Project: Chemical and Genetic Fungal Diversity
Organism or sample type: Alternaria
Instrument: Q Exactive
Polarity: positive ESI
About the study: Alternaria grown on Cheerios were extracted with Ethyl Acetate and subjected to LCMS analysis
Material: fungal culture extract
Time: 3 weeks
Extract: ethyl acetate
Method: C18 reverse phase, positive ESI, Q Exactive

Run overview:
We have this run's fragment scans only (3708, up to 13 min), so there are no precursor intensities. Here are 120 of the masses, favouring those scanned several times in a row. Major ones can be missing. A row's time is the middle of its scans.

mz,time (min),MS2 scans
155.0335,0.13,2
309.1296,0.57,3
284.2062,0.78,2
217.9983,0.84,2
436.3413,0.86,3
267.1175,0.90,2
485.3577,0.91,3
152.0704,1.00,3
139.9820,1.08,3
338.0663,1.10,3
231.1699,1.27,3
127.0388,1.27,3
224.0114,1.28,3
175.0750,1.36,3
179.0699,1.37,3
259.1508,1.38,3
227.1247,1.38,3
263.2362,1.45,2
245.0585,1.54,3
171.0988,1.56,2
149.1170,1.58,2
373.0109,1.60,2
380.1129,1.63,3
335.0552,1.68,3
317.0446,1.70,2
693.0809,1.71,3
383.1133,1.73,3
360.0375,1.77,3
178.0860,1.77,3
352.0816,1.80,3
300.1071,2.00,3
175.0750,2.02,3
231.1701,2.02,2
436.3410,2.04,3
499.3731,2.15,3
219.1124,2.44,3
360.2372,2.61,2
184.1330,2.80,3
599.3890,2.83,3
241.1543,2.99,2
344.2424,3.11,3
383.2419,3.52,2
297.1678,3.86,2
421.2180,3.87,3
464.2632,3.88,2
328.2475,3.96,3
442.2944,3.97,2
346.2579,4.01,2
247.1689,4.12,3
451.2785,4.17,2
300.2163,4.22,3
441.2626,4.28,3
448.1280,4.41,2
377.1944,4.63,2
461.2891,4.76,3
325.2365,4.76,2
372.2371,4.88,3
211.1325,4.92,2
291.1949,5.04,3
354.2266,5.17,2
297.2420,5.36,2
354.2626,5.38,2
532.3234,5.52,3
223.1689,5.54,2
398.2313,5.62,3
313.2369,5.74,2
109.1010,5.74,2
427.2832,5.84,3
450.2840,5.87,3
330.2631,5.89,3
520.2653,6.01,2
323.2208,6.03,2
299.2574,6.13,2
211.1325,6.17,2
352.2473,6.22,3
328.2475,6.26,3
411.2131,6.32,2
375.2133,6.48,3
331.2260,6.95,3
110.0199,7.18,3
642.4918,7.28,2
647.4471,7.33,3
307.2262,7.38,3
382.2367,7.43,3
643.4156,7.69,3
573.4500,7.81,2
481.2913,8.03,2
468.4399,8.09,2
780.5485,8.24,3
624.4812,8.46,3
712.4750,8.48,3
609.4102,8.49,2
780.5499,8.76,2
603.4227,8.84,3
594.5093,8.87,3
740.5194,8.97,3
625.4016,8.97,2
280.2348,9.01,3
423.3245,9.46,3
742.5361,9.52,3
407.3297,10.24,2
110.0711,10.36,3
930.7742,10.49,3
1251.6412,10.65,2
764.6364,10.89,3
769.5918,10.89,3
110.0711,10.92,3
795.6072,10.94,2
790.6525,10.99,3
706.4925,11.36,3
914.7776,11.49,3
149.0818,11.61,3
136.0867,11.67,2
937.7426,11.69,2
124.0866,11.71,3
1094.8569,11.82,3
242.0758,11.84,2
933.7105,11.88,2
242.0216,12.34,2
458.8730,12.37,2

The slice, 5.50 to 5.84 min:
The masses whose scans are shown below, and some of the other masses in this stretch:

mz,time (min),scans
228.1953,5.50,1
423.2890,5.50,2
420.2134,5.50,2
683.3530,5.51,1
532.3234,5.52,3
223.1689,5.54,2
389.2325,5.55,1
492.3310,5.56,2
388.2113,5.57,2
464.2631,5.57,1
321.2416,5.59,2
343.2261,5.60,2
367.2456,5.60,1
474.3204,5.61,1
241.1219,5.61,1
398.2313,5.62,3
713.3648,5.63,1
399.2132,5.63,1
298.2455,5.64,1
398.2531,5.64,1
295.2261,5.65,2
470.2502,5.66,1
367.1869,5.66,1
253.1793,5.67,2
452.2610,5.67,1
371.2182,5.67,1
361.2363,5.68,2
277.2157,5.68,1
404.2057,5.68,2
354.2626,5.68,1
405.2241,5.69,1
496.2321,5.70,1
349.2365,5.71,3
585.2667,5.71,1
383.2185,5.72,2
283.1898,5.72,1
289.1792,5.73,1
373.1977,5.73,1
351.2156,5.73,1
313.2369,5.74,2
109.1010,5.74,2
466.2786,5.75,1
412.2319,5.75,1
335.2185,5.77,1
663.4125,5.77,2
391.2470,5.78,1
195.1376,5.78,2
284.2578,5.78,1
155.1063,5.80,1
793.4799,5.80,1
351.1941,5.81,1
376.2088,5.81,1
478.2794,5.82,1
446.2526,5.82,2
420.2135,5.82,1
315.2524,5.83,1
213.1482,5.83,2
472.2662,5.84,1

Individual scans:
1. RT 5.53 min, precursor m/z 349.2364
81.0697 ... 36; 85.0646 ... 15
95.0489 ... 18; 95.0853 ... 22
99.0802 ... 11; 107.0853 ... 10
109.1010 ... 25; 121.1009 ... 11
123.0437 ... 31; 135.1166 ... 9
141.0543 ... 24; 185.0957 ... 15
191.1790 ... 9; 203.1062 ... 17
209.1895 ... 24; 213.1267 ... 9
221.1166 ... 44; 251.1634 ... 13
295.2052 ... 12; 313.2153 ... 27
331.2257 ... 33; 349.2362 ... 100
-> Likely formula C21H32O4 ([M+H]+, ion C21H33O4+). Class: Prenol lipids.
Assigned peaks:
81.0697 = C6H9+
85.0646 = C5H9O+
95.0489 = C6H7O+
95.0853 = C7H11+
99.0802 = C6H11O+
107.0853 = C8H11+
109.1010 = C8H13+
123.0437 = C7H7O2+
135.1166 = C10H15+
141.0543 = C7H9O3+
185.0957 = C13H13O+
191.1790 = C14H23+
203.1062 = C13H15O2+
209.1895 = C14H25O+
221.1166 = C13H17O3+
251.1634 = C15H23O3+ (C6H10O lost)
295.2052 = C21H27O+ (3 H2O lost)
313.2153 = C21H29O2+ (2 H2O lost)
331.2257 = C21H31O3+ (H2O lost)
349.2362 = precursor

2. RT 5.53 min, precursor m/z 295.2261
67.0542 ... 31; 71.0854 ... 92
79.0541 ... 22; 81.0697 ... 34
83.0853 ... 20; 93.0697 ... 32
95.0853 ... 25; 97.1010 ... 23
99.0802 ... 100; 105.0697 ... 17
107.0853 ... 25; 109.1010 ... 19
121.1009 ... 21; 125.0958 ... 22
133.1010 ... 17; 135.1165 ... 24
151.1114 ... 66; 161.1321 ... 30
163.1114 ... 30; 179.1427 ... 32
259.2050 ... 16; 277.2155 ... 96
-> Composition C18H31O3+; not identified further.
Assigned peaks:
67.0542 = C5H7+
71.0854 = C5H11+
79.0541 = C6H7+
81.0697 = C6H9+
83.0853 = C6H11+
93.0697 = C7H9+
95.0853 = C7H11+
97.1010 = C7H13+
99.0802 = C6H11O+
105.0697 = C8H9+
107.0853 = C8H11+
109.1010 = C8H13+
125.0958 = C8H13O+
135.1165 = C10H15+
151.1114 = C10H15O+
161.1321 = C12H17+
163.1114 = C11H15O+
179.1427 = C12H19O+
259.2050 = C18H27O+ (2 H2O lost)
277.2155 = C18H29O2+ (H2O lost)

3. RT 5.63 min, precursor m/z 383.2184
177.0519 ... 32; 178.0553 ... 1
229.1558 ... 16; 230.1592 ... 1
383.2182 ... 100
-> Likely formula C22H32O4 ([M+Na]+, ion C22H32NaO4+). Class: Prenol lipids.
Assigned peaks:
177.0519 = C8H10NaO3+
229.1558 = C14H22NaO+
383.2182 = precursor

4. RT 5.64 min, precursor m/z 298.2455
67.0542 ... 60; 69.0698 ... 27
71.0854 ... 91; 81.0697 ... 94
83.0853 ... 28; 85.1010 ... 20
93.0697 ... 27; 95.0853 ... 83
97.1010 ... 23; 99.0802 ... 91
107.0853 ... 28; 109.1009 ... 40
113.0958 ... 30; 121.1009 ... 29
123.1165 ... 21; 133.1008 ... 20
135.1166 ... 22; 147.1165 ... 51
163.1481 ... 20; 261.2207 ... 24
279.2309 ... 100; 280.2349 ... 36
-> Composition C18H33O3+; not identified further. What was isolated is the M+1 isotope of that ion.

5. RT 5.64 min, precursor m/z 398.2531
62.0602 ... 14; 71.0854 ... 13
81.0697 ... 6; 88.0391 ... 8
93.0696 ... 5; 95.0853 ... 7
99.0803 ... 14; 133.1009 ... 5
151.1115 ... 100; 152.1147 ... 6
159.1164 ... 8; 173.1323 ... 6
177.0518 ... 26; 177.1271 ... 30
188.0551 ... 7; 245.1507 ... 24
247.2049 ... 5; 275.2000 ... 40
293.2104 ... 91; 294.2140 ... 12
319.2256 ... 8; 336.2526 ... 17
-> Likely formula C21H35NO6 ([M+H]+, ion C21H36NO6+).
Assigned peaks:
62.0602 = C2H8NO+
71.0854 = C5H11+
81.0697 = C6H9+
88.0391 = C3H6NO2+
93.0696 = C7H9+
95.0853 = C7H11+
99.0803 = C6H11O+
151.1115 = C10H15O+
159.1164 = C12H15+
173.1323 = C13H17+
177.1271 = C12H17O+
188.0551 = C7H10NO5+
247.2049 = C17H27O+
275.2000 = C18H27O2+
293.2104 = C18H29O3+
319.2256 = C20H31O3+ (CH5NO3 lost)
336.2526 = C20H34NO3+ (CH2O3 lost)

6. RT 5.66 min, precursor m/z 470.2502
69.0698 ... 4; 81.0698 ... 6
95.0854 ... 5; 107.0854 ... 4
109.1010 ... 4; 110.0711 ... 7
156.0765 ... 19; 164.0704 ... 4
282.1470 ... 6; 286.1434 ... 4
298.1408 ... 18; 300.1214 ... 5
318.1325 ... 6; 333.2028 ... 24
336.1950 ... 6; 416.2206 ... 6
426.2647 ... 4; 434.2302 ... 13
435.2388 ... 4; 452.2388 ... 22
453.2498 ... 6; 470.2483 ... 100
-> Tentative composition C25H37NNaO6+.
Assigned peaks:
69.0698 = C5H9+
81.0698 = C6H9+
95.0854 = C7H11+
107.0854 = C8H11+
109.1010 = C8H13+
164.0704 = C9H10NO2+
286.1434 = C17H20NO3+
298.1408 = C16H21NNaO3+
318.1325 = C17H20NO5+
333.2028 = C18H30NaO4+
336.1950 = C22H26NO2+
452.2388 = C25H35NNaO5+ (H2O lost)
470.2483 = precursor

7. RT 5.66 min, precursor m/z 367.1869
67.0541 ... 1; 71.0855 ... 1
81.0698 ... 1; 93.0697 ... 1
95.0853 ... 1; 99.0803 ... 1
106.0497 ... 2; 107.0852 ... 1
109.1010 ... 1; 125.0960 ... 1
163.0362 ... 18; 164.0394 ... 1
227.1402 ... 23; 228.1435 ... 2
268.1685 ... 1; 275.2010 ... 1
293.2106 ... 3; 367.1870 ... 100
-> Likely formula C21H28O4 ([M+Na]+, ion C21H28NaO4+).
Assigned peaks:
71.0855 = C5H11+
81.0698 = C6H9+
99.0803 = C6H11O+
163.0362 = C7H8NaO3+
227.1402 = C14H20NaO+
367.1870 = precursor
Ranked candidates for C21H28O4 [M+Na]+:
CC1CC(=O)C2=C(O1)OC1(C)CCC3C(C)(C)C=CC(=O)C3(C)C1C2, p=0.16
CC1CC2=C(CC3C(C)(CCC4C(C)(C)C=CC(=O)C43C)O2)C(=O)O1, p=0.09
CC(C=O)=CCCC(C)C1=CCC2(C)OC3=C(CC12)C(=O)CCC3O, p=0.05
not listed, p=0.70

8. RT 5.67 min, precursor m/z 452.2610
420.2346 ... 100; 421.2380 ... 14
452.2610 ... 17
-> Tentative composition C22H39NNaO7+.
Assigned peaks:
420.2346 = C21H35NNaO6+ (CH4O lost)
452.2610 = precursor

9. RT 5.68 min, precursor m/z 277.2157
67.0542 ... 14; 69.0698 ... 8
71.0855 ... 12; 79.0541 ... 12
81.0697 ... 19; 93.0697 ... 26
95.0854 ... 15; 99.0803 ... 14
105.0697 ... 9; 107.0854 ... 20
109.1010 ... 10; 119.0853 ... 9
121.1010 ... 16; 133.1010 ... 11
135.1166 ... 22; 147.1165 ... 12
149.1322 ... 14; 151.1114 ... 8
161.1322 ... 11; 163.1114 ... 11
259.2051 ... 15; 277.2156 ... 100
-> Composition C18H29O2+; not identified further.
Assigned peaks:
67.0542 = C5H7+
69.0698 = C5H9+
71.0855 = C5H11+
79.0541 = C6H7+
81.0697 = C6H9+
93.0697 = C7H9+
95.0854 = C7H11+
99.0803 = C6H11O+
105.0697 = C8H9+
107.0854 = C8H11+
109.1010 = C8H13+
119.0853 = C9H11+
135.1166 = C10H15+
147.1165 = C11H15+
149.1322 = C11H17+
151.1114 = C10H15O+
161.1322 = C12H17+
163.1114 = C11H15O+
259.2051 = C18H27O+ (H2O lost)
277.2156 = precursor

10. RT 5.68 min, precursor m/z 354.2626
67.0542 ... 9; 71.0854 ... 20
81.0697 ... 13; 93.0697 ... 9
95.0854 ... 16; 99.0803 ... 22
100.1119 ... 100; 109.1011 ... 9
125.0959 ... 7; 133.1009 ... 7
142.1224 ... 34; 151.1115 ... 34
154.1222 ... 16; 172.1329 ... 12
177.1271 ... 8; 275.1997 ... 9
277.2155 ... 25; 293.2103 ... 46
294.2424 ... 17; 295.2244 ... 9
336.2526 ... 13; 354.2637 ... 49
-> Composition C20H36NO4+; not identified further.
Assigned peaks:
67.0542 = C5H7+
71.0854 = C5H11+
81.0697 = C6H9+
93.0697 = C7H9+
95.0854 = C7H11+
99.0803 = C6H11O+
100.1119 = C6H14N+
109.1011 = C8H13+
125.0959 = C8H13O+
142.1224 = C8H16NO+
151.1115 = C10H15O+
154.1222 = C9H16NO+
172.1329 = C9H18NO2+
177.1271 = C12H17O+
275.1997 = C18H27O2+
277.2155 = C18H29O2+ (C2H7NO2 lost)
293.2103 = C18H29O3+ (C2H7NO lost)
294.2424 = C18H32NO2+ (C2H4O2 lost)
336.2526 = C20H34NO3+ (H2O lost)
354.2637 = precursor

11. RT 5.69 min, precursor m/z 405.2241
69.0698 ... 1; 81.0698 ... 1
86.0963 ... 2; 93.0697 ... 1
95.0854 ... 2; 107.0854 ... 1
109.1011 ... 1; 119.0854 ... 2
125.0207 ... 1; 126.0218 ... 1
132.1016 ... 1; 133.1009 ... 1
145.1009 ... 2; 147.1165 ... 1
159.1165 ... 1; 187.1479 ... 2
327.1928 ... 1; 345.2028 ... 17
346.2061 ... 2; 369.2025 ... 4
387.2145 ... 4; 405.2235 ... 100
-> Mass differences fit H2O to 387.2145, 2 H2O to 369.2025, C2H4O2 to 345.2028. By mass alone: 159.1165 C12H15+, 147.1165 C11H15+, 145.1009 C11H13+, 132.1016 C6H14NO2+, 119.0854 C9H11+, 109.1011 C8H13+, 107.0854 C8H11+, 95.0854 C7H11+, 93.0697 C7H9+, 86.0963 C5H12N+, 81.0698 C6H9+, 69.0698 C5H9+. Formula: undetermined. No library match.

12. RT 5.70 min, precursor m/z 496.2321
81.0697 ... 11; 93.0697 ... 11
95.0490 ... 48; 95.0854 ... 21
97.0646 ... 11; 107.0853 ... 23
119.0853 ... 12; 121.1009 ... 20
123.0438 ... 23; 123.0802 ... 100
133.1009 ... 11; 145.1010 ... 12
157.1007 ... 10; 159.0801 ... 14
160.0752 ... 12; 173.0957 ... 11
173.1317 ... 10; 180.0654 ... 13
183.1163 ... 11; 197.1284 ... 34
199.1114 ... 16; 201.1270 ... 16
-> Tentative composition C28H34NO7+.
Assigned peaks:
81.0697 = C6H9+
93.0697 = C7H9+
95.0490 = C6H7O+
95.0854 = C7H11+
97.0646 = C6H9O+
107.0853 = C8H11+
119.0853 = C9H11+
123.0438 = C7H7O2+
123.0802 = C8H11O+
145.1010 = C11H13+
157.1007 = C12H13+
159.0801 = C11H11O+
160.0752 = C10H10NO+
173.0957 = C12H13O+
173.1317 = C13H17+
180.0654 = C9H10NO3+
183.1163 = C14H15+
199.1114 = C14H15O+
201.1270 = C14H17O+
Ranked candidates for C28H33NO7 [M+H]+:
CC12CCC(=O)C=C1CCC1C2CCC2(C)C(C(=O)COC(=O)Oc3ccc([N+](=O)[O-])cc3)CCC12, p=0.14
not listed, p=0.86

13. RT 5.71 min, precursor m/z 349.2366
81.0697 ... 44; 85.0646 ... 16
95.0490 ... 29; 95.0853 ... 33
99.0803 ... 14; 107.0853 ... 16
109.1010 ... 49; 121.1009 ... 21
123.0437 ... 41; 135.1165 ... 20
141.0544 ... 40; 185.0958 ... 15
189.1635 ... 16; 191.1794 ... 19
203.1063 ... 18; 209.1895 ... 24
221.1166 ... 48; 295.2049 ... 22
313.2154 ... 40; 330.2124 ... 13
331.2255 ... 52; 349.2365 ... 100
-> Composition C21H33O4+; not identified further. Class: Prenol lipids.
Assigned peaks:
81.0697 = C6H9+
85.0646 = C5H9O+
95.0490 = C6H7O+
95.0853 = C7H11+
99.0803 = C6H11O+
107.0853 = C8H11+
109.1010 = C8H13+
123.0437 = C7H7O2+
135.1165 = C10H15+
141.0544 = C7H9O3+
185.0958 = C13H13O+
189.1635 = C14H21+
191.1794 = C14H23+
203.1063 = C13H15O2+
209.1895 = C14H25O+
221.1166 = C13H17O3+
295.2049 = C21H27O+ (3 H2O lost)
313.2154 = C21H29O2+ (2 H2O lost)
331.2255 = C21H31O3+ (H2O lost)
349.2365 = precursor

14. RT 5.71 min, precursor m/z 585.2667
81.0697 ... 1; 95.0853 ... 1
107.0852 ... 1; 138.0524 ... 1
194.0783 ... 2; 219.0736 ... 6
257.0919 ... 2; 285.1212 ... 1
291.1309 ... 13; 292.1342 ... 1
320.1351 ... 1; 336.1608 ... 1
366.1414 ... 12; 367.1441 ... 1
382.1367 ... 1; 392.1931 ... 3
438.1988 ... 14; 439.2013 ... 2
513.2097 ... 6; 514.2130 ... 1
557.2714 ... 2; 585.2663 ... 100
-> Likely formula C31H38N4O6 ([M+Na]+, ion C31H38N4NaO6+).
Assigned peaks:
81.0697 = C6H9+
95.0853 = C7H11+
107.0852 = C8H11+
138.0524 = C5H9NNaO2+
194.0783 = C8H13NNaO3+
219.0736 = C9H12N2NaO3+
257.0919 = C14H13N2O3+
285.1212 = C14H18N2NaO3+
291.1309 = C13H20N2NaO4+
366.1414 = C18H21N3NaO4+
382.1367 = C18H21N3NaO5+
392.1931 = C21H27N3NaO3+
438.1988 = C22H29N3NaO5+
513.2097 = C27H30N4NaO5+ (C4H8O lost)
557.2714 = C30H38N4NaO5+ (CO lost)
585.2663 = precursor

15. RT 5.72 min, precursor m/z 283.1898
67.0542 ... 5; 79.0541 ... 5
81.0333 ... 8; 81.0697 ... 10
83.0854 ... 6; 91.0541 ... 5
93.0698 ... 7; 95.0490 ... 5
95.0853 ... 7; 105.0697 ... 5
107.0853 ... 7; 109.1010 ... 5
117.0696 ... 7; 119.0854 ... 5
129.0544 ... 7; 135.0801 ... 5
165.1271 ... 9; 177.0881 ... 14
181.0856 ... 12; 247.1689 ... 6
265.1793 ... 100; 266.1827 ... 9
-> Likely formula C16H26O4 ([M+H]+, ion C16H27O4+).
Assigned peaks:
67.0542 = C5H7+
79.0541 = C6H7+
81.0333 = C5H5O+
81.0697 = C6H9+
83.0854 = C6H11+
91.0541 = C7H7+
93.0698 = C7H9+
95.0490 = C6H7O+
95.0853 = C7H11+
105.0697 = C8H9+
107.0853 = C8H11+
109.1010 = C8H13+
117.0696 = C9H9+
119.0854 = C9H11+
129.0544 = C6H9O3+
135.0801 = C9H11O+
165.1271 = C11H17O+
181.0856 = C10H13O3+
247.1689 = C16H23O2+ (2 H2O lost)
265.1793 = C16H25O3+ (H2O lost)

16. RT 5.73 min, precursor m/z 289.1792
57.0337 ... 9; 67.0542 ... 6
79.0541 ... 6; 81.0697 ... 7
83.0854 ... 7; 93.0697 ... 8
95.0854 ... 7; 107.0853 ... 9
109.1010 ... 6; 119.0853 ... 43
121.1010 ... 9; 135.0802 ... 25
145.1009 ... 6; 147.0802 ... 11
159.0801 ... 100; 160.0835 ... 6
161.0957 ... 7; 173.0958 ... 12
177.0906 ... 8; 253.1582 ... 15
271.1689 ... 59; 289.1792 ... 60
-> Composition C18H25O3+; not identified further.
Assigned peaks:
57.0337 = C3H5O+
67.0542 = C5H7+
79.0541 = C6H7+
81.0697 = C6H9+
83.0854 = C6H11+
93.0697 = C7H9+
95.0854 = C7H11+
107.0853 = C8H11+
109.1010 = C8H13+
119.0853 = C9H11+
135.0802 = C9H11O+
145.1009 = C11H13+
147.0802 = C10H11O+
159.0801 = C11H11O+
161.0957 = C11H13O+
173.0958 = C12H13O+
177.0906 = C11H13O2+
253.1582 = C18H21O+ (2 H2O lost)
271.1689 = C18H23O2+ (H2O lost)
289.1792 = precursor

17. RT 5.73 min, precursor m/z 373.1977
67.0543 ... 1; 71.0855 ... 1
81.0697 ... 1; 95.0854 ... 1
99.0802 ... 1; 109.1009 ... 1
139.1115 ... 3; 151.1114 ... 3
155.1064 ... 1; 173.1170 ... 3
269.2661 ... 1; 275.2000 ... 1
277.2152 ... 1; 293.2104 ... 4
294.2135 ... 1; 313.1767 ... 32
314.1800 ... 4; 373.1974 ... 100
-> Likely formula C20H30O5 ([M+Na]+, ion C20H30NaO5+).
Assigned peaks:
109.1009 = C8H13+
139.1115 = C9H15O+
151.1114 = C10H15O+
173.1170 = C9H17O3+
293.2104 = C18H29O3+ (C2HNaO2 lost)
313.1767 = C18H26NaO3+ (C2H4O2 lost)
373.1974 = precursor
Ranked candidates for C20H30O5 [M+Na]+:
CCC=CCC1C(=O)C=CC1(CCCCCCCC(=O)O)OC(C)=O, p=0.08
CCC=CCC1=C(CCCCC(CCC(=O)O)OC(C)=O)CCC1=O, p=0.05
not listed, p=0.87

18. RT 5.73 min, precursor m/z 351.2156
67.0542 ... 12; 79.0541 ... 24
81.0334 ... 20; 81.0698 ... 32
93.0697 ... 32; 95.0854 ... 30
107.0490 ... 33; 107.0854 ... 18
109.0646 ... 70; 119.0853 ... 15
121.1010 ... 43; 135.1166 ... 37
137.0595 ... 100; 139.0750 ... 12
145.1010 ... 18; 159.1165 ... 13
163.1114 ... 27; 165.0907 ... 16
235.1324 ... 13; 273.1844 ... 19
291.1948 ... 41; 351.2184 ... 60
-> Elutes with scan 17, and together they fit one molecule, C20H30O5, as [M+Na]+ there and [M+H]+ here. Without that clue: Mass differences fit C2H4O2 to 291.1948. Ranked ion formulas (unconfirmed): C20H31O5+ 0.86. Under C20H31O5+: assigned ions: 291.1948 C18H27O3+, 273.1844 C18H25O2+, 235.1324 C14H19O3+, 165.0907 C10H13O2+, 163.1114 C11H15O+, 159.1165 C12H15+, 145.1010 C11H13+, 139.0750 C8H11O2+, 137.0595 C8H9O2+, 135.1166 C10H15+, 119.0853 C9H11+, 109.0646 C7H9O+, 107.0854 C8H11+, 107.0490 C7H7O+, 95.0854 C7H11+, 93.0697 C7H9+, 81.0698 C6H9+, 81.0334 C5H5O+, 79.0541 C6H7+, 67.0542 C5H7+. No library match.

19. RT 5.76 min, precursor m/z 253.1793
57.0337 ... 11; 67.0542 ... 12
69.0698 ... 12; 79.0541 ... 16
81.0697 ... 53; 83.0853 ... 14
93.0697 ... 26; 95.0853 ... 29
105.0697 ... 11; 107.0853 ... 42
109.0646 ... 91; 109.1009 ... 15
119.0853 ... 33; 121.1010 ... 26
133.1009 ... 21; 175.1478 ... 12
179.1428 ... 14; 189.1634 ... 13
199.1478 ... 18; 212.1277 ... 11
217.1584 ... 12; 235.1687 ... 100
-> Composition C15H25O3+; not identified further.
Assigned peaks:
57.0337 = C3H5O+
67.0542 = C5H7+
69.0698 = C5H9+
79.0541 = C6H7+
81.0697 = C6H9+
83.0853 = C6H11+
93.0697 = C7H9+
95.0853 = C7H11+
105.0697 = C8H9+
107.0853 = C8H11+
109.0646 = C7H9O+
109.1009 = C8H13+
119.0853 = C9H11+
175.1478 = C13H19+ (C2H6O3 lost)
179.1428 = C12H19O+ (C3H6O2 lost)
189.1634 = C14H21+ (CH2O2 + H2O lost)
199.1478 = C15H19+ (3 H2O lost)
217.1584 = C15H21O+ (2 H2O lost)
235.1687 = C15H23O2+ (H2O lost)

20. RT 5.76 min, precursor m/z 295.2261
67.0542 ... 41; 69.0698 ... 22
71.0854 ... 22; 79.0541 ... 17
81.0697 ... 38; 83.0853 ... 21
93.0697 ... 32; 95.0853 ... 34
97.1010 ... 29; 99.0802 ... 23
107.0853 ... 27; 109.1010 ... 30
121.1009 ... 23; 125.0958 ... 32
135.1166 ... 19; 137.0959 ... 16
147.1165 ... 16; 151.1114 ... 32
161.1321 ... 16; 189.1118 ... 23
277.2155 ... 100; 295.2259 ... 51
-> Composition C18H31O3+; not identified further.
Assigned peaks:
67.0542 = C5H7+
69.0698 = C5H9+
71.0854 = C5H11+
79.0541 = C6H7+
81.0697 = C6H9+
83.0853 = C6H11+
93.0697 = C7H9+
95.0853 = C7H11+
97.1010 = C7H13+
99.0802 = C6H11O+
107.0853 = C8H11+
109.1010 = C8H13+
125.0958 = C8H13O+
135.1166 = C10H15+
137.0959 = C9H13O+
147.1165 = C11H15+
151.1114 = C10H15O+
161.1321 = C12H17+
277.2155 = C18H29O2+ (H2O lost)
295.2259 = precursor

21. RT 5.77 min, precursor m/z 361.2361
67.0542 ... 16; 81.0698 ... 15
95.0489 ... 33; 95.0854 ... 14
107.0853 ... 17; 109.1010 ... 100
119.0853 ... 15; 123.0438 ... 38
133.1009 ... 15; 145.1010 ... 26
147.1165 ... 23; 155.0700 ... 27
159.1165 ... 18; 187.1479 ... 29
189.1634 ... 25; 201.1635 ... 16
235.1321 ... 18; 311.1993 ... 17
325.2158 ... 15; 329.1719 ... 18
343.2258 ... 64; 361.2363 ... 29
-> Elutes with scan 3, and together they fit one molecule, C22H32O4, as [M+Na]+ there and [M+H]+ here. That would make the ion C22H33O4+.
Assigned peaks:
67.0542 = C5H7+
81.0698 = C6H9+
95.0489 = C6H7O+
95.0854 = C7H11+
107.0853 = C8H11+
109.1010 = C8H13+
119.0853 = C9H11+
123.0438 = C7H7O2+
145.1010 = C11H13+
147.1165 = C11H15+
155.0700 = C8H11O3+
159.1165 = C12H15+
187.1479 = C14H19+
189.1634 = C14H21+
201.1635 = C15H21+
235.1321 = C14H19O3+
311.1993 = C21H27O2+
325.2158 = C22H29O2+ (2 H2O lost)
343.2258 = C22H31O3+ (H2O lost)
361.2363 = precursor

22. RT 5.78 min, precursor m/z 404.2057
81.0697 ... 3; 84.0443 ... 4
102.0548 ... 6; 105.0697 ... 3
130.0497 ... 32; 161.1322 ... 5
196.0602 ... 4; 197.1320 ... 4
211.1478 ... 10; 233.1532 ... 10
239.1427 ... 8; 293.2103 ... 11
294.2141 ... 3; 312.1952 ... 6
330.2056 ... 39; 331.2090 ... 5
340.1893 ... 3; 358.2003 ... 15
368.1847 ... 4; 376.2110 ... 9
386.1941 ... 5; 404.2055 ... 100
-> Likely formula C22H29NO6 ([M+H]+, ion C22H30NO6+).
Assigned peaks:
81.0697 = C6H9+
84.0443 = C4H6NO+
102.0548 = C4H8NO2+
105.0697 = C8H9+
130.0497 = C5H8NO3+
161.1322 = C12H17+
196.0602 = C9H10NO4+
197.1320 = C15H17+
211.1478 = C16H19+
233.1532 = C15H21O2+
239.1427 = C17H19O+
312.1952 = C20H26NO2+ (C2H4O4 lost)
330.2056 = C20H28NO3+ (C2H2O3 lost)
340.1893 = C21H26NO3+ (CH2O2 + H2O lost)
358.2003 = C21H28NO4+ (CH2O2 lost)
368.1847 = C22H26NO4+ (2 H2O lost)
376.2110 = C21H30NO5+ (CO lost)
386.1941 = C22H28NO5+ (H2O lost)
404.2055 = precursor

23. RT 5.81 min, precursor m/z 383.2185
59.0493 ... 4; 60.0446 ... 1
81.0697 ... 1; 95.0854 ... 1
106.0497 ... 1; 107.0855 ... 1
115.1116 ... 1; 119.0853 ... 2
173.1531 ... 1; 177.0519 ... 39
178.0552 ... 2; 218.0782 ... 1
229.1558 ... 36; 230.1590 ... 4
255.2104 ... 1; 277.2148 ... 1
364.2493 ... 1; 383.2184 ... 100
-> Likely formula C22H32O4 ([M+Na]+, ion C22H32NaO4+). Class: Prenol lipids.
Assigned peaks:
59.0493 = C3H7O+
119.0853 = C9H11+
177.0519 = C8H10NaO3+
229.1558 = C14H22NaO+
383.2184 = precursor

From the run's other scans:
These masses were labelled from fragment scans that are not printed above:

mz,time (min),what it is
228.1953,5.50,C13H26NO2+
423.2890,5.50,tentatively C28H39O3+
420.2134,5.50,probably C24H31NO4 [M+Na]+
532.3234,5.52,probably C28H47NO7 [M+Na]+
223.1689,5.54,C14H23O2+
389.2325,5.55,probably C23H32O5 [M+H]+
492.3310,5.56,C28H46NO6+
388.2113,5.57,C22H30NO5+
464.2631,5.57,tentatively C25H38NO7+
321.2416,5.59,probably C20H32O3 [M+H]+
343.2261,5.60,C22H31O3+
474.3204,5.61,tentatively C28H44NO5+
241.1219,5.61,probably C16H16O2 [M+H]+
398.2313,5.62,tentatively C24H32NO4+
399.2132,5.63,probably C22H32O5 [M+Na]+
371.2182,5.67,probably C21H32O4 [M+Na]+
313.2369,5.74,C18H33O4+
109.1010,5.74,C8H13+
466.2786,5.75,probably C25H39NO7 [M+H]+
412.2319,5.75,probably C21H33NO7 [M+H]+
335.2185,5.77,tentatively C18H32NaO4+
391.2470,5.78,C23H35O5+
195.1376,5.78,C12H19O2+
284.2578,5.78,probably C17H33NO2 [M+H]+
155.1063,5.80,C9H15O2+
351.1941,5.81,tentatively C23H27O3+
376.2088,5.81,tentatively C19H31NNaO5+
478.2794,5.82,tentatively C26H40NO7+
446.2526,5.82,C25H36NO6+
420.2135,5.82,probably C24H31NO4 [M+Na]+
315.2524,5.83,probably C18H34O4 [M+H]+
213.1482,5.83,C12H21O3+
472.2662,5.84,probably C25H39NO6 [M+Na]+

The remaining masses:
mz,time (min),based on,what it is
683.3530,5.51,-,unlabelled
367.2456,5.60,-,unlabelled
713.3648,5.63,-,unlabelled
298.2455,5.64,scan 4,perhaps an isotope peak of C18H33O3+
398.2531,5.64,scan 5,probably C21H35NO6 [M+H]+
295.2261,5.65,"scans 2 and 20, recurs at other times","C18H31O3+ (perhaps background, or a peak's tail)"
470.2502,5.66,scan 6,tentatively C25H37NNaO6+
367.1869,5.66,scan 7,probably C21H28O4 [M+Na]+
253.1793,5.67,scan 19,C15H25O3+
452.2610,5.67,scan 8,tentatively C22H39NNaO7+
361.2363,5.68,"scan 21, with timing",probably [M+H]+ of the molecule that gives 383.2185 (C22H32O4)
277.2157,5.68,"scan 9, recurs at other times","C18H29O2+ (perhaps background, or a peak's tail)"
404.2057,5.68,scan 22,probably C22H29NO6 [M+H]+
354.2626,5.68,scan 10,C20H36NO4+
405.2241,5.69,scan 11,unlabelled
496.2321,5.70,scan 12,tentatively C28H34NO7+
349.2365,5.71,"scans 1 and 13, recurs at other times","probably C21H32O4 [M+H]+ (perhaps background, or a peak's tail)"
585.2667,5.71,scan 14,probably C31H38N4O6 [M+Na]+
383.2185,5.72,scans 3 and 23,probably C22H32O4 [M+Na]+
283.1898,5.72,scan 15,probably C16H26O4 [M+H]+
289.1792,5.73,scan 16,C18H25O3+
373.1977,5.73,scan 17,probably C20H30O5 [M+Na]+
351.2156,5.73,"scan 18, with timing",probably [M+H]+ of the molecule that gives 373.1977 (C20H30O5)
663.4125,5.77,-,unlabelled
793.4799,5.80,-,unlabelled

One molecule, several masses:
- At 5.72 min, 2 masses probably come from one molecule, C22H32O4: 383.2185 [M+Na]+ and 361.2363 [M+H]+.
- At 5.73 min, 2 masses probably come from one molecule, C20H30O5: 373.1977 [M+Na]+ and 351.2156 [M+H]+.